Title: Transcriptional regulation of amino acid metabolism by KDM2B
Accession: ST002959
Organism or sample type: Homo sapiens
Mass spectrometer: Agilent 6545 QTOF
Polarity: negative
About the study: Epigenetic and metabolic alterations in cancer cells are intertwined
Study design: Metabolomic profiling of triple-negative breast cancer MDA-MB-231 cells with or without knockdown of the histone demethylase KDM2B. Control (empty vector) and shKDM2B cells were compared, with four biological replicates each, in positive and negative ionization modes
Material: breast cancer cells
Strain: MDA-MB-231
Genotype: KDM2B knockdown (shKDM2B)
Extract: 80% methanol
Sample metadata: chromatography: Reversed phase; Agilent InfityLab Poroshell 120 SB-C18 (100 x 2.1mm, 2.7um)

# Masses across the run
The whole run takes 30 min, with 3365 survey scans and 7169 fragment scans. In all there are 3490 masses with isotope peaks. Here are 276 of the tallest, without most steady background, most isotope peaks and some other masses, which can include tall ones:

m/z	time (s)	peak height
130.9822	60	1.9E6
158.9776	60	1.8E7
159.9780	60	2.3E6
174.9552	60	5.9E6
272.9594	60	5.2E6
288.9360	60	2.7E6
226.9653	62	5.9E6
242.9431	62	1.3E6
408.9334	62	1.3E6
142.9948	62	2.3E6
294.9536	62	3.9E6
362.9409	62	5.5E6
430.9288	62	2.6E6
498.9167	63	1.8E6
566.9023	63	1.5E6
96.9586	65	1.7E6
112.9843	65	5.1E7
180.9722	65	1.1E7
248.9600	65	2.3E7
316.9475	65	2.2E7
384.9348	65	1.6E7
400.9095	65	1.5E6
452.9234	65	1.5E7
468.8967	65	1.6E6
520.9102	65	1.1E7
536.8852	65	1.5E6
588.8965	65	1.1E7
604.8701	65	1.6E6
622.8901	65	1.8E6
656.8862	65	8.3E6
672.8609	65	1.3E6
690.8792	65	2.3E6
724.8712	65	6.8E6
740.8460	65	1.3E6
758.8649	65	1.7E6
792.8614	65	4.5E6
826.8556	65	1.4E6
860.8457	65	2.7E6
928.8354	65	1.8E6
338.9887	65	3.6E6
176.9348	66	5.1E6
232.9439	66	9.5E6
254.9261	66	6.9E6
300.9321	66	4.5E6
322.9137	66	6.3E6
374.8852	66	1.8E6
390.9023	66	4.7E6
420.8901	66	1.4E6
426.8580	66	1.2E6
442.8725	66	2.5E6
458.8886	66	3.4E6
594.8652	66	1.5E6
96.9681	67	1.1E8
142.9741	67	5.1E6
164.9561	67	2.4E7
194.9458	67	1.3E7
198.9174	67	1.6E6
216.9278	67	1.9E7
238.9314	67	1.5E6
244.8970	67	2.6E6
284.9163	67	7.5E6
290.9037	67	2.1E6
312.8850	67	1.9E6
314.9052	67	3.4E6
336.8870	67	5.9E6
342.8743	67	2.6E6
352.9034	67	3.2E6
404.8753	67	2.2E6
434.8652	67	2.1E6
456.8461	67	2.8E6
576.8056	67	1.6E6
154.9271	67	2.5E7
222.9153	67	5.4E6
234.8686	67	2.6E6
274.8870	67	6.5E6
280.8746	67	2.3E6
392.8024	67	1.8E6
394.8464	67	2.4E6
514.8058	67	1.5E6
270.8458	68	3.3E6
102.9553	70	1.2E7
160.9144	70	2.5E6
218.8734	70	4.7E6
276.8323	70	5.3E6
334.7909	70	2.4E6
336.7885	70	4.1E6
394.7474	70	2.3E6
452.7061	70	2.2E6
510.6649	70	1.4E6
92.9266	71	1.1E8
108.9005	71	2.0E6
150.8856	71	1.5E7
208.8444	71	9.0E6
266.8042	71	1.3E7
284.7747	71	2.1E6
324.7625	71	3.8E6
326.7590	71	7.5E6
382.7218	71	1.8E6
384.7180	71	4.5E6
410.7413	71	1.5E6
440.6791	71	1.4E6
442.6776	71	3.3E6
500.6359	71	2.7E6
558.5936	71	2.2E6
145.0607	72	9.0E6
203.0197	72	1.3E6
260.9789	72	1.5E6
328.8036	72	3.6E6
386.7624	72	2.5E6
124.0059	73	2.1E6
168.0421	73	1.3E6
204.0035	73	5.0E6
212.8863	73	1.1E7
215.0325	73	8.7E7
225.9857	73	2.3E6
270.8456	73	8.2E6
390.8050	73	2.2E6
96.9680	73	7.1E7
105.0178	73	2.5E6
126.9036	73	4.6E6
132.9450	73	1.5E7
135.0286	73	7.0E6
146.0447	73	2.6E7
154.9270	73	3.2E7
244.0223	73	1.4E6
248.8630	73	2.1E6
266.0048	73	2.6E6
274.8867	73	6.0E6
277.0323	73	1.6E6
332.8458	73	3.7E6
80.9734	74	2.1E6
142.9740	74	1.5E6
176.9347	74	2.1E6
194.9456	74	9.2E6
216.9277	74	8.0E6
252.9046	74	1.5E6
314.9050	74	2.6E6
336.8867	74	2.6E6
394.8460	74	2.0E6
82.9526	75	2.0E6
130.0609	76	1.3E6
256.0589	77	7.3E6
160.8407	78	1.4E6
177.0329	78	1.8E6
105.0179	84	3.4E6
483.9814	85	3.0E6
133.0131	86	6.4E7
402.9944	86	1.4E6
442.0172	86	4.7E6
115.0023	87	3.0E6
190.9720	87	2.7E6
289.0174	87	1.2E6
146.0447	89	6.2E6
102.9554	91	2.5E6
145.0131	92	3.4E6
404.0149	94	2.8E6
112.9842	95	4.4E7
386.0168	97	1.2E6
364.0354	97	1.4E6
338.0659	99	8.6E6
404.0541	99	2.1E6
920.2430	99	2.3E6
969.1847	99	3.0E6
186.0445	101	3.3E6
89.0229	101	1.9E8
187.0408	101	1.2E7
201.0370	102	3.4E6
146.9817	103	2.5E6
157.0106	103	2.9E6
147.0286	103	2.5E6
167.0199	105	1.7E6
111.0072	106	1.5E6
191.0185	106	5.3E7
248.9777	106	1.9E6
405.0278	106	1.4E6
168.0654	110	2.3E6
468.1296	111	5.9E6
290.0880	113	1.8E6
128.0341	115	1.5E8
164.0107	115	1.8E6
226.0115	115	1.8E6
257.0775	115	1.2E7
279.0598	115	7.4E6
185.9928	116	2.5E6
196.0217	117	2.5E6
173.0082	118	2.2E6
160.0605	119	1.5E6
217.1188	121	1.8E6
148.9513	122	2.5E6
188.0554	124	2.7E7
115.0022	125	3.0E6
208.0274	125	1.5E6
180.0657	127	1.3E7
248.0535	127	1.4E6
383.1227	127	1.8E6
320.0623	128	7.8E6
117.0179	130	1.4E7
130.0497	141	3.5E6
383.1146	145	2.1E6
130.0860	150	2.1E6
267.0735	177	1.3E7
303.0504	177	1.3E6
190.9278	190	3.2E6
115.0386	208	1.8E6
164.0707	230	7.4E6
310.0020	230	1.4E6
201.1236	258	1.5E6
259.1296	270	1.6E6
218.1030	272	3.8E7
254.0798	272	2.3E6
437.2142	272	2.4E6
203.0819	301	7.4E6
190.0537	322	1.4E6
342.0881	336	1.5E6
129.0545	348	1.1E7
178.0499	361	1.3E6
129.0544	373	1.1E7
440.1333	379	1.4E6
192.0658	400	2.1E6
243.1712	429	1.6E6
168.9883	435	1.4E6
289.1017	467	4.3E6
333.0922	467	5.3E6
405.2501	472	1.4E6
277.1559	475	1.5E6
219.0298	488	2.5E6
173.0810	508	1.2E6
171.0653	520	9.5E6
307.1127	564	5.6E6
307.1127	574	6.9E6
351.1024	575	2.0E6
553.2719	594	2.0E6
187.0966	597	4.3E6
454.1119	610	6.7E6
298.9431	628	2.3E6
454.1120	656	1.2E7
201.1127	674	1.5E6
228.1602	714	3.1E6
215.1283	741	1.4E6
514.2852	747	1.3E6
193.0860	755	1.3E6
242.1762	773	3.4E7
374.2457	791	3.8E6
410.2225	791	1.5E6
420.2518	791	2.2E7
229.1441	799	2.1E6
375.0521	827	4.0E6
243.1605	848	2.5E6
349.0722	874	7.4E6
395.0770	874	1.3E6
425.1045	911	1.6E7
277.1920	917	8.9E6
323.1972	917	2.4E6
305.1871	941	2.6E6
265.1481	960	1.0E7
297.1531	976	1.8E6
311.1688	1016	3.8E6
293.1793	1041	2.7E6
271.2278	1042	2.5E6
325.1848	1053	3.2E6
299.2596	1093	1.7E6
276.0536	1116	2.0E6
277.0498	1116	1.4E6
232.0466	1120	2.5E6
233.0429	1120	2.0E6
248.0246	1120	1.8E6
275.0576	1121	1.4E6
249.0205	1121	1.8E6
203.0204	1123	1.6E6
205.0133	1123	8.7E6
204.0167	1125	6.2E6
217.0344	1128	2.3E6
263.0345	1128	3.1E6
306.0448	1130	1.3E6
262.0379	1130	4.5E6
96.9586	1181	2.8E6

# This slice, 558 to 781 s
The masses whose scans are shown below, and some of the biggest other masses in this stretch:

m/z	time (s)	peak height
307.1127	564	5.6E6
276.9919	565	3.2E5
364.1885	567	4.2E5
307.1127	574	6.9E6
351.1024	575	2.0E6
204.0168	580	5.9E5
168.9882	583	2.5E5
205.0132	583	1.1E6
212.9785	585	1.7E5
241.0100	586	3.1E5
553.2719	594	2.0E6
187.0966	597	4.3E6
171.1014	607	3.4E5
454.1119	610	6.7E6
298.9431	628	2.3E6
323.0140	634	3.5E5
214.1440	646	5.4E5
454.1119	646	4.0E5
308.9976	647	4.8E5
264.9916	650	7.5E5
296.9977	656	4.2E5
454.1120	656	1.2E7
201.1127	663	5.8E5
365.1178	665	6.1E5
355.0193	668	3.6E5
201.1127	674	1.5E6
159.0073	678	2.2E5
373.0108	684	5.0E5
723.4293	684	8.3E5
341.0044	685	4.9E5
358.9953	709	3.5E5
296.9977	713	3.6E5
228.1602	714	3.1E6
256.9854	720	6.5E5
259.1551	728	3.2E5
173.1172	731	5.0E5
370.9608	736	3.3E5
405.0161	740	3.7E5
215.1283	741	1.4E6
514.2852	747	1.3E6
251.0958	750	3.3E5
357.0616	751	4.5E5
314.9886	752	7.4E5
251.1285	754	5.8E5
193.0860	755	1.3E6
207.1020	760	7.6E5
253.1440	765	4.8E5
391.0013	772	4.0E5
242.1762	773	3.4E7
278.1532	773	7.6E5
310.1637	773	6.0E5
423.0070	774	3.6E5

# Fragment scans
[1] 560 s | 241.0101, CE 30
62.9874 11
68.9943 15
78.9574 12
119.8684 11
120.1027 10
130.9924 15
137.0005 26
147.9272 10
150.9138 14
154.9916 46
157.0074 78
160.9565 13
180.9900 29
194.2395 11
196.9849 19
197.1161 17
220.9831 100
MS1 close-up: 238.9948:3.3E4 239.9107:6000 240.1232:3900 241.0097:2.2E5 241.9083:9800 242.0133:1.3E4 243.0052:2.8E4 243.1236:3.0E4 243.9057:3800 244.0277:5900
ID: Ion formula probably C6H4F7O2-.

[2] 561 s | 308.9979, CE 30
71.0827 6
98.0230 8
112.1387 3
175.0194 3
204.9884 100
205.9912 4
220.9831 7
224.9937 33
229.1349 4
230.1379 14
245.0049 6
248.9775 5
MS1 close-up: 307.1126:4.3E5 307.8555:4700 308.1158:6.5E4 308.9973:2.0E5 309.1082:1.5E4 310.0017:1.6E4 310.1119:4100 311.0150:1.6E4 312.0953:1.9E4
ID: Ion formula probably C7H5F7NaO4-. Another ion of the same compound would help confirm this. Confidence 0.71.
Assigned peaks:
m/z 248.9775 C7F7O2-
m/z 224.9937 C6H3F5NaO2- loss of CH2F2O2

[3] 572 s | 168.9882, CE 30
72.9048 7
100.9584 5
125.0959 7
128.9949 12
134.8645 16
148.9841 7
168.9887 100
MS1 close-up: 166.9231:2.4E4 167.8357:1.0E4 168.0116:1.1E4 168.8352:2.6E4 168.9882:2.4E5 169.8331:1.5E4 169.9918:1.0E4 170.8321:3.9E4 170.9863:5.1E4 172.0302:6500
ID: Likely inorganic or metal-containing ion. This scan alone may not settle the call. Confidence 0.78.

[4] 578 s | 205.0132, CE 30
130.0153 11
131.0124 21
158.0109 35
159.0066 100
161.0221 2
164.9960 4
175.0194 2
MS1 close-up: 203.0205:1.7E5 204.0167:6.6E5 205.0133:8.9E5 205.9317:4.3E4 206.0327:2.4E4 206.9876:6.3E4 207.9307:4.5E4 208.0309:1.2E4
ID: Ion formula probably C10H5O5-. Another ion of the same compound would help confirm this. Confidence 0.70.

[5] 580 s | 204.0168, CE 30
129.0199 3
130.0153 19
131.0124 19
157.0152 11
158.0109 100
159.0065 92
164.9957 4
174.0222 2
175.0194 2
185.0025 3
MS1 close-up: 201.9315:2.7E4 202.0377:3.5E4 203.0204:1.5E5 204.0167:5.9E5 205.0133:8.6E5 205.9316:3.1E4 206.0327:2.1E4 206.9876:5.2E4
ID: Neutral losses: CH2O2 to 158.0109, C2H2O3 to 130.0153.

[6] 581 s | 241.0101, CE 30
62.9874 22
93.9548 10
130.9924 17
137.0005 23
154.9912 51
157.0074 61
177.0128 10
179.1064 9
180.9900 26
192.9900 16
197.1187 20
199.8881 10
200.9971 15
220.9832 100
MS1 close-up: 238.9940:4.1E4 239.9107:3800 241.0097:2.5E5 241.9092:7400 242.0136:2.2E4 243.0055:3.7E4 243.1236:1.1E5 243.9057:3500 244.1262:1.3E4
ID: Ion formula probably C6H4F7O2-.

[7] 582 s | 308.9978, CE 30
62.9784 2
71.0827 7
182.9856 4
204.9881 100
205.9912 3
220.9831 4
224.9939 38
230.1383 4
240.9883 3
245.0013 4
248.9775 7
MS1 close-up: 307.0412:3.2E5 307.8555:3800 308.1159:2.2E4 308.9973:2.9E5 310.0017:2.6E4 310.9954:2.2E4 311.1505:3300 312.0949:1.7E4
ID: Ion formula probably C7H5F7NaO4-. Another ion of the same compound would help confirm this. Confidence 0.70.
Assigned peaks:
m/z 248.9775 C7F7O2-
m/z 224.9939 C6H3F5NaO2- loss of CH2F2O2
m/z 182.9856 C6F5O-

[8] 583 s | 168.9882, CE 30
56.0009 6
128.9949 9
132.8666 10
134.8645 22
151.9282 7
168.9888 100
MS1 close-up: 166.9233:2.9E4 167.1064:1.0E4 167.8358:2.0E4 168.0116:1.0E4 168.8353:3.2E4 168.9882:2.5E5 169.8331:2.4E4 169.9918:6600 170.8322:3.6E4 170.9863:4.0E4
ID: Likely inorganic or metal-containing ion. Confidence 0.65.

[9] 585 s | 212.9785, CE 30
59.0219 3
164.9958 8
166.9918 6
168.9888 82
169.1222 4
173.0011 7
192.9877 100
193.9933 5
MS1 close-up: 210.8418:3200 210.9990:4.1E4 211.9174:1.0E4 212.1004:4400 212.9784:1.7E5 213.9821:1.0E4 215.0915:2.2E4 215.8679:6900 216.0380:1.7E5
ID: Ion formula C4F7O2-; adduct and structure open.

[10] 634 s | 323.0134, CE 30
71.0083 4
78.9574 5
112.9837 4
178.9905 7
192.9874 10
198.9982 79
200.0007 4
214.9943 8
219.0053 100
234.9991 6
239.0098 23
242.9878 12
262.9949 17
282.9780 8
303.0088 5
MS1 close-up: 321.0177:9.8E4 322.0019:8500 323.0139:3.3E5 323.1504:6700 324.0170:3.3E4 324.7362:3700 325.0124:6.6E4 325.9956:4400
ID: Formula only (level 4): ion C8H11F3O8P-; adduct uncertain.
Assigned peaks:
m/z 242.9878 C3H7F3O7P- loss of C5H4O
m/z 239.0098 C7H9FO6P- loss of CH2F2O2
m/z 214.9943 C4H8O8P- loss of C4H3F3
m/z 198.9982 C2H7F3O5P- loss of C6H4O3
m/z 192.9874 C3H5F3O4P- loss of C5H6O4
m/z 78.9574 O3P-

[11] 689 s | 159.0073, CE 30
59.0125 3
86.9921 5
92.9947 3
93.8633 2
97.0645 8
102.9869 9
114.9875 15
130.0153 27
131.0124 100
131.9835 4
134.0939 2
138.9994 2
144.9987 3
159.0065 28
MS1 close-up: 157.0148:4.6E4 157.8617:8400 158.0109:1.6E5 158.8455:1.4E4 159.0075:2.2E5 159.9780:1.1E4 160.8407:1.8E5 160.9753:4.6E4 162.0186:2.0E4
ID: Ion C9H3O3-, likely [M-H]- of C9H4O3; structure open. Confidence 0.84.

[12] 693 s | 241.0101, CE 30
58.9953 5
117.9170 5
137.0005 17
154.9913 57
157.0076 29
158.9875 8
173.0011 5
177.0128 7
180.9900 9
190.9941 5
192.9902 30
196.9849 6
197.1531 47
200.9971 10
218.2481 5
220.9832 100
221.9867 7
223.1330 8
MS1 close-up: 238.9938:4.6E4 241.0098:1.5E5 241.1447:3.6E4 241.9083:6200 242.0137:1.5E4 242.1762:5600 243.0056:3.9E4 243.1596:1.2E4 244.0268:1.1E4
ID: Ion C6H4F7O2-, likely [M-H]- of C6H5F7O2; structure open.

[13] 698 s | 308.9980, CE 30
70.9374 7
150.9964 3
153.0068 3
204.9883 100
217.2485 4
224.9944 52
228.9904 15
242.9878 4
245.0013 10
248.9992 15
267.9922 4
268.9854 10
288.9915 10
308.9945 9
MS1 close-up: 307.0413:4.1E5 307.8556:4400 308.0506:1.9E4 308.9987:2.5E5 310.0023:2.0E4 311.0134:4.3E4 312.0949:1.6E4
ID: Ion formula probably C7H5F7NaO4-. Another ion of the same compound would help confirm this. Confidence 0.72.
Assigned peaks:
m/z 308.9945 C7H5F7NaO4- (precursor)
m/z 248.9992 C4H4F7O4- loss of C3HNa
m/z 224.9944 C6H3F5NaO2- loss of CH2F2O2

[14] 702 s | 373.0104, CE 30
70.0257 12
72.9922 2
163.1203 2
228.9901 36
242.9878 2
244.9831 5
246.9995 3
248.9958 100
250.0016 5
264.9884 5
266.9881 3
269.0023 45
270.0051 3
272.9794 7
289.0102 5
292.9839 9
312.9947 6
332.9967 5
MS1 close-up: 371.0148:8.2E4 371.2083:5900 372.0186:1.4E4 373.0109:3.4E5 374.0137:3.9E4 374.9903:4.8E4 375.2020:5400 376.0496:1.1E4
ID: Likely metal adduct ion. Confidence 0.55.

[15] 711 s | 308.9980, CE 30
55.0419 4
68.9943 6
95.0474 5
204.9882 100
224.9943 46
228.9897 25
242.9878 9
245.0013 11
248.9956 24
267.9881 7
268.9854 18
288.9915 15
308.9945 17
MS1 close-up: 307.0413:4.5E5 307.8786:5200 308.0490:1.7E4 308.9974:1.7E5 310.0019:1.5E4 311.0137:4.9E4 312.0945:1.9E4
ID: Ion formula probably C7H5F7NaO4-. Another ion of the same compound would help confirm this. Confidence 0.68.
Assigned peaks:
m/z 308.9945 C7H5F7NaO4- (precursor)
m/z 242.9878 C5H2F7O3- loss of C2H3NaO
m/z 224.9943 C6H3F5NaO2- loss of CH2F2O2

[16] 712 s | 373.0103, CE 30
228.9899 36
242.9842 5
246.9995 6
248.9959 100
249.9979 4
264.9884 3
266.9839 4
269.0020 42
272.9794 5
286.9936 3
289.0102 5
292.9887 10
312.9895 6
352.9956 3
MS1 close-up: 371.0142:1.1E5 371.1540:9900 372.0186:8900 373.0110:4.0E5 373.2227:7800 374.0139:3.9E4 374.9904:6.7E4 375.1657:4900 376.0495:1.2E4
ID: Likely metal adduct ion. Confidence 0.55.

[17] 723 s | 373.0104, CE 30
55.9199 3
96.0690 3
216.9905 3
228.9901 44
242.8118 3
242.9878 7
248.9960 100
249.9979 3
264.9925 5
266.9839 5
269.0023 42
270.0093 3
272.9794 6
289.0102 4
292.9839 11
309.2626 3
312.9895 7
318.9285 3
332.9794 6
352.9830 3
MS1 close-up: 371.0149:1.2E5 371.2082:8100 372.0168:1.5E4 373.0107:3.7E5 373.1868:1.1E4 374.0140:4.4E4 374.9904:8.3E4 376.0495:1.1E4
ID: Likely metal adduct ion. Confidence 0.55.

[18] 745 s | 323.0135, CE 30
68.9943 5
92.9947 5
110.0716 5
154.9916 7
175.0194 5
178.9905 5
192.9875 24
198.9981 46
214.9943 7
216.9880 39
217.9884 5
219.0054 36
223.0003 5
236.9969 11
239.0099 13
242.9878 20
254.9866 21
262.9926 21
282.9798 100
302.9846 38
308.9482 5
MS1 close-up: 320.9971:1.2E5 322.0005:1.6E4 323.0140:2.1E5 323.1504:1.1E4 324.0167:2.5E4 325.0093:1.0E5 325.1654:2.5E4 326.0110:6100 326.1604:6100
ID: Precursor ion composition C8H11F3O8P-; no structure assigned.
Assigned peaks:
m/z 282.9798 C5H7F3O8P- loss of C3H4
m/z 262.9926 C6H7F3O6P- loss of C2H4O2
m/z 242.9878 C3H7F3O7P- loss of C5H4O
m/z 239.0099 C7H9FO6P- loss of CH2F2O2
m/z 236.9969 C4H8F2O7P- loss of C4H3FO
m/z 216.9880 C7H6O6P-
m/z 214.9943 C4H8O8P- loss of C4H3F3
m/z 198.9981 C2H7F3O5P- loss of C6H4O3
m/z 192.9875 C3H5F3O4P- loss of C5H6O4
m/z 175.0194 C7H5F2O3-
m/z 92.9947 C3F3-
m/z 68.9943 CF3-

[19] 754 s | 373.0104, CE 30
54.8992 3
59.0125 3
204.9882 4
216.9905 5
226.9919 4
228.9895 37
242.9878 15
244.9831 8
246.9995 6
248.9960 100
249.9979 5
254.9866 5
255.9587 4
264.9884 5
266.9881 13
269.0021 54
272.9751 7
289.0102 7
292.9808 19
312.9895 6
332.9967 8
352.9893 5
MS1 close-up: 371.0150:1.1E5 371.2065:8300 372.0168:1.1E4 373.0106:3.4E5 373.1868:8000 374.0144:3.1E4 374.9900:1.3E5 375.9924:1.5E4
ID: Likely metal adduct ion. Confidence 0.55.

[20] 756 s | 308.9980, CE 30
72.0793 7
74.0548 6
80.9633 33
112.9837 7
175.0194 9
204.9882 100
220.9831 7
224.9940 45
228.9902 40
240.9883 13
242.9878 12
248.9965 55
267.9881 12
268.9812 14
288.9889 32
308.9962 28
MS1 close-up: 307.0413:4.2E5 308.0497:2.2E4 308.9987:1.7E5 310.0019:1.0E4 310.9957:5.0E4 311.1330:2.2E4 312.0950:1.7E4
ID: Ion formula probably C7H5F7NaO4-. Another ion of the same compound would help confirm this. Confidence 0.72.
Assigned peaks:
m/z 308.9962 C7H5F7NaO4- (precursor)
m/z 288.9889 C7H4F6NaO4- loss of HF
m/z 248.9965 C7H3F6O3-
m/z 242.9878 C5H2F7O3- loss of C2H3NaO
m/z 240.9883 C6H3F5NaO3- loss of CH2F2O
m/z 224.9940 C6H3F5NaO2- loss of CH2F2O2

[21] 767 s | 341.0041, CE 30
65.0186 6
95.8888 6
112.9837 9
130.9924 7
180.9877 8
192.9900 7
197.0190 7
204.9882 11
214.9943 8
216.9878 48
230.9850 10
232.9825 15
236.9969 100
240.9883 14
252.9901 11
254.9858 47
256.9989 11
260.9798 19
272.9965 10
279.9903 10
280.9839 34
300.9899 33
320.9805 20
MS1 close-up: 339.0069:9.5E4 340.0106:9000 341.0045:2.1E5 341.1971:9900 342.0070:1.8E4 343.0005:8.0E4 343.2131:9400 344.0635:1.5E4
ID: Likely metal adduct ion. Confidence 0.52.

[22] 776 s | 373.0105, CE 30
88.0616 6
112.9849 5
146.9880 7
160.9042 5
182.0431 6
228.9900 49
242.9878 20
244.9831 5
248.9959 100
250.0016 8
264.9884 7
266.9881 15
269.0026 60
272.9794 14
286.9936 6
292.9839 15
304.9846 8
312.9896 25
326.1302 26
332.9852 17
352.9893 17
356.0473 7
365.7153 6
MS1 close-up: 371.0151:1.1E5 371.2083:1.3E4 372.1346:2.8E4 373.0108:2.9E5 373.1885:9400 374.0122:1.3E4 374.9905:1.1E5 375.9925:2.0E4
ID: Likely metal adduct ion. Confidence 0.61.

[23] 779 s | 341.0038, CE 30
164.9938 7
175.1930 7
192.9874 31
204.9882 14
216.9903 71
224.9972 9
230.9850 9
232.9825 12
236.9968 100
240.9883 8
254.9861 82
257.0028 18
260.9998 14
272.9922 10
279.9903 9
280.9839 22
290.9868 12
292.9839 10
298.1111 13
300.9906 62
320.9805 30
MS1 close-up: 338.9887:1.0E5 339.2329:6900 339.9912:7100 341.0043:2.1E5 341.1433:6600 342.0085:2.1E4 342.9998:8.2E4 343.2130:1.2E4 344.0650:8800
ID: Likely metal adduct ion. Confidence 0.52.

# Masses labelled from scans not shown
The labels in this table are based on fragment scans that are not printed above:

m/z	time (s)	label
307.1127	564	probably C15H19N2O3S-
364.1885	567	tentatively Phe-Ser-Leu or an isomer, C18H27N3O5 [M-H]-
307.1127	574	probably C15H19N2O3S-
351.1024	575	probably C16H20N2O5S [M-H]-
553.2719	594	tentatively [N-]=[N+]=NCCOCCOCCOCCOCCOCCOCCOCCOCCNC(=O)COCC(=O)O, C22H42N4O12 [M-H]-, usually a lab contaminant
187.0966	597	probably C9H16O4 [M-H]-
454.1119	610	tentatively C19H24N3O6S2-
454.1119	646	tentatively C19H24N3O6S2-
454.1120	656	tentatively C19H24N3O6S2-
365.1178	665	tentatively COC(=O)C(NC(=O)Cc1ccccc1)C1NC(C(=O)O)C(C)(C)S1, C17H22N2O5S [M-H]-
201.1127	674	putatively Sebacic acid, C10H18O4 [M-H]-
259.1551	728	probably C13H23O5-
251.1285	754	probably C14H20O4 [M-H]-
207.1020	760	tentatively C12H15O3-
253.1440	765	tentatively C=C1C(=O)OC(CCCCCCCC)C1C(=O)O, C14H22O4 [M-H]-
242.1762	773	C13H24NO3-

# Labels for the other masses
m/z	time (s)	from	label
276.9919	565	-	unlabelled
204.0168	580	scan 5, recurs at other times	unlabelled (perhaps background, or a peak's tail)
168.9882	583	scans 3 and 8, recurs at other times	probably an inorganic or metal-containing ion (perhaps background, or a peak's tail)
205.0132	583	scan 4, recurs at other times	tentatively C10H5O5- (perhaps background, or a peak's tail)
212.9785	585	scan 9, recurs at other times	probably C4F7O2- (perhaps background, or a peak's tail)
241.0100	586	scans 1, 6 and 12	probably C6H5F7O2 [M-H]-
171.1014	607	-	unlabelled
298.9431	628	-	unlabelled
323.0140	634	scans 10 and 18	C8H11F3O8P-
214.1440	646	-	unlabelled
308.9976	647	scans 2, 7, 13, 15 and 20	tentatively C7H5F7NaO4-
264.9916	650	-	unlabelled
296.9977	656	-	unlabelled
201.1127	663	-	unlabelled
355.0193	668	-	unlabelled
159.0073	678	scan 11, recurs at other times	probably C9H4O3 [M-H]- (perhaps background, or a peak's tail)
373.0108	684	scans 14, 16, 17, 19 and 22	probably a metal adduct ion
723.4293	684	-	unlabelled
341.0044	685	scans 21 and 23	probably a metal adduct ion
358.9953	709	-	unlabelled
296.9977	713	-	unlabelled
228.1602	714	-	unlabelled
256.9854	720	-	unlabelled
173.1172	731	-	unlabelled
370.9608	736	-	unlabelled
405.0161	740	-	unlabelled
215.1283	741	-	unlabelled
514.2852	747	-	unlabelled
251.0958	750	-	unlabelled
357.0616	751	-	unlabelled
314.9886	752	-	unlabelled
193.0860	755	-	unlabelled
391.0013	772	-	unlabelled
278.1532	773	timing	probably [M+Cl]- of the molecule that gives 242.1762 (C13H25NO3)
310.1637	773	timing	probably [M-H+HCOONa]- of the molecule that gives 242.1762 (C13H25NO3)
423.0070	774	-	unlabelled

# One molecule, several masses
- At 773 s, 3 masses probably come from one molecule, C13H25NO3: 242.1762 [M-H]-, 278.1532 [M+Cl]- and 310.1637 [M-H+HCOONa]-.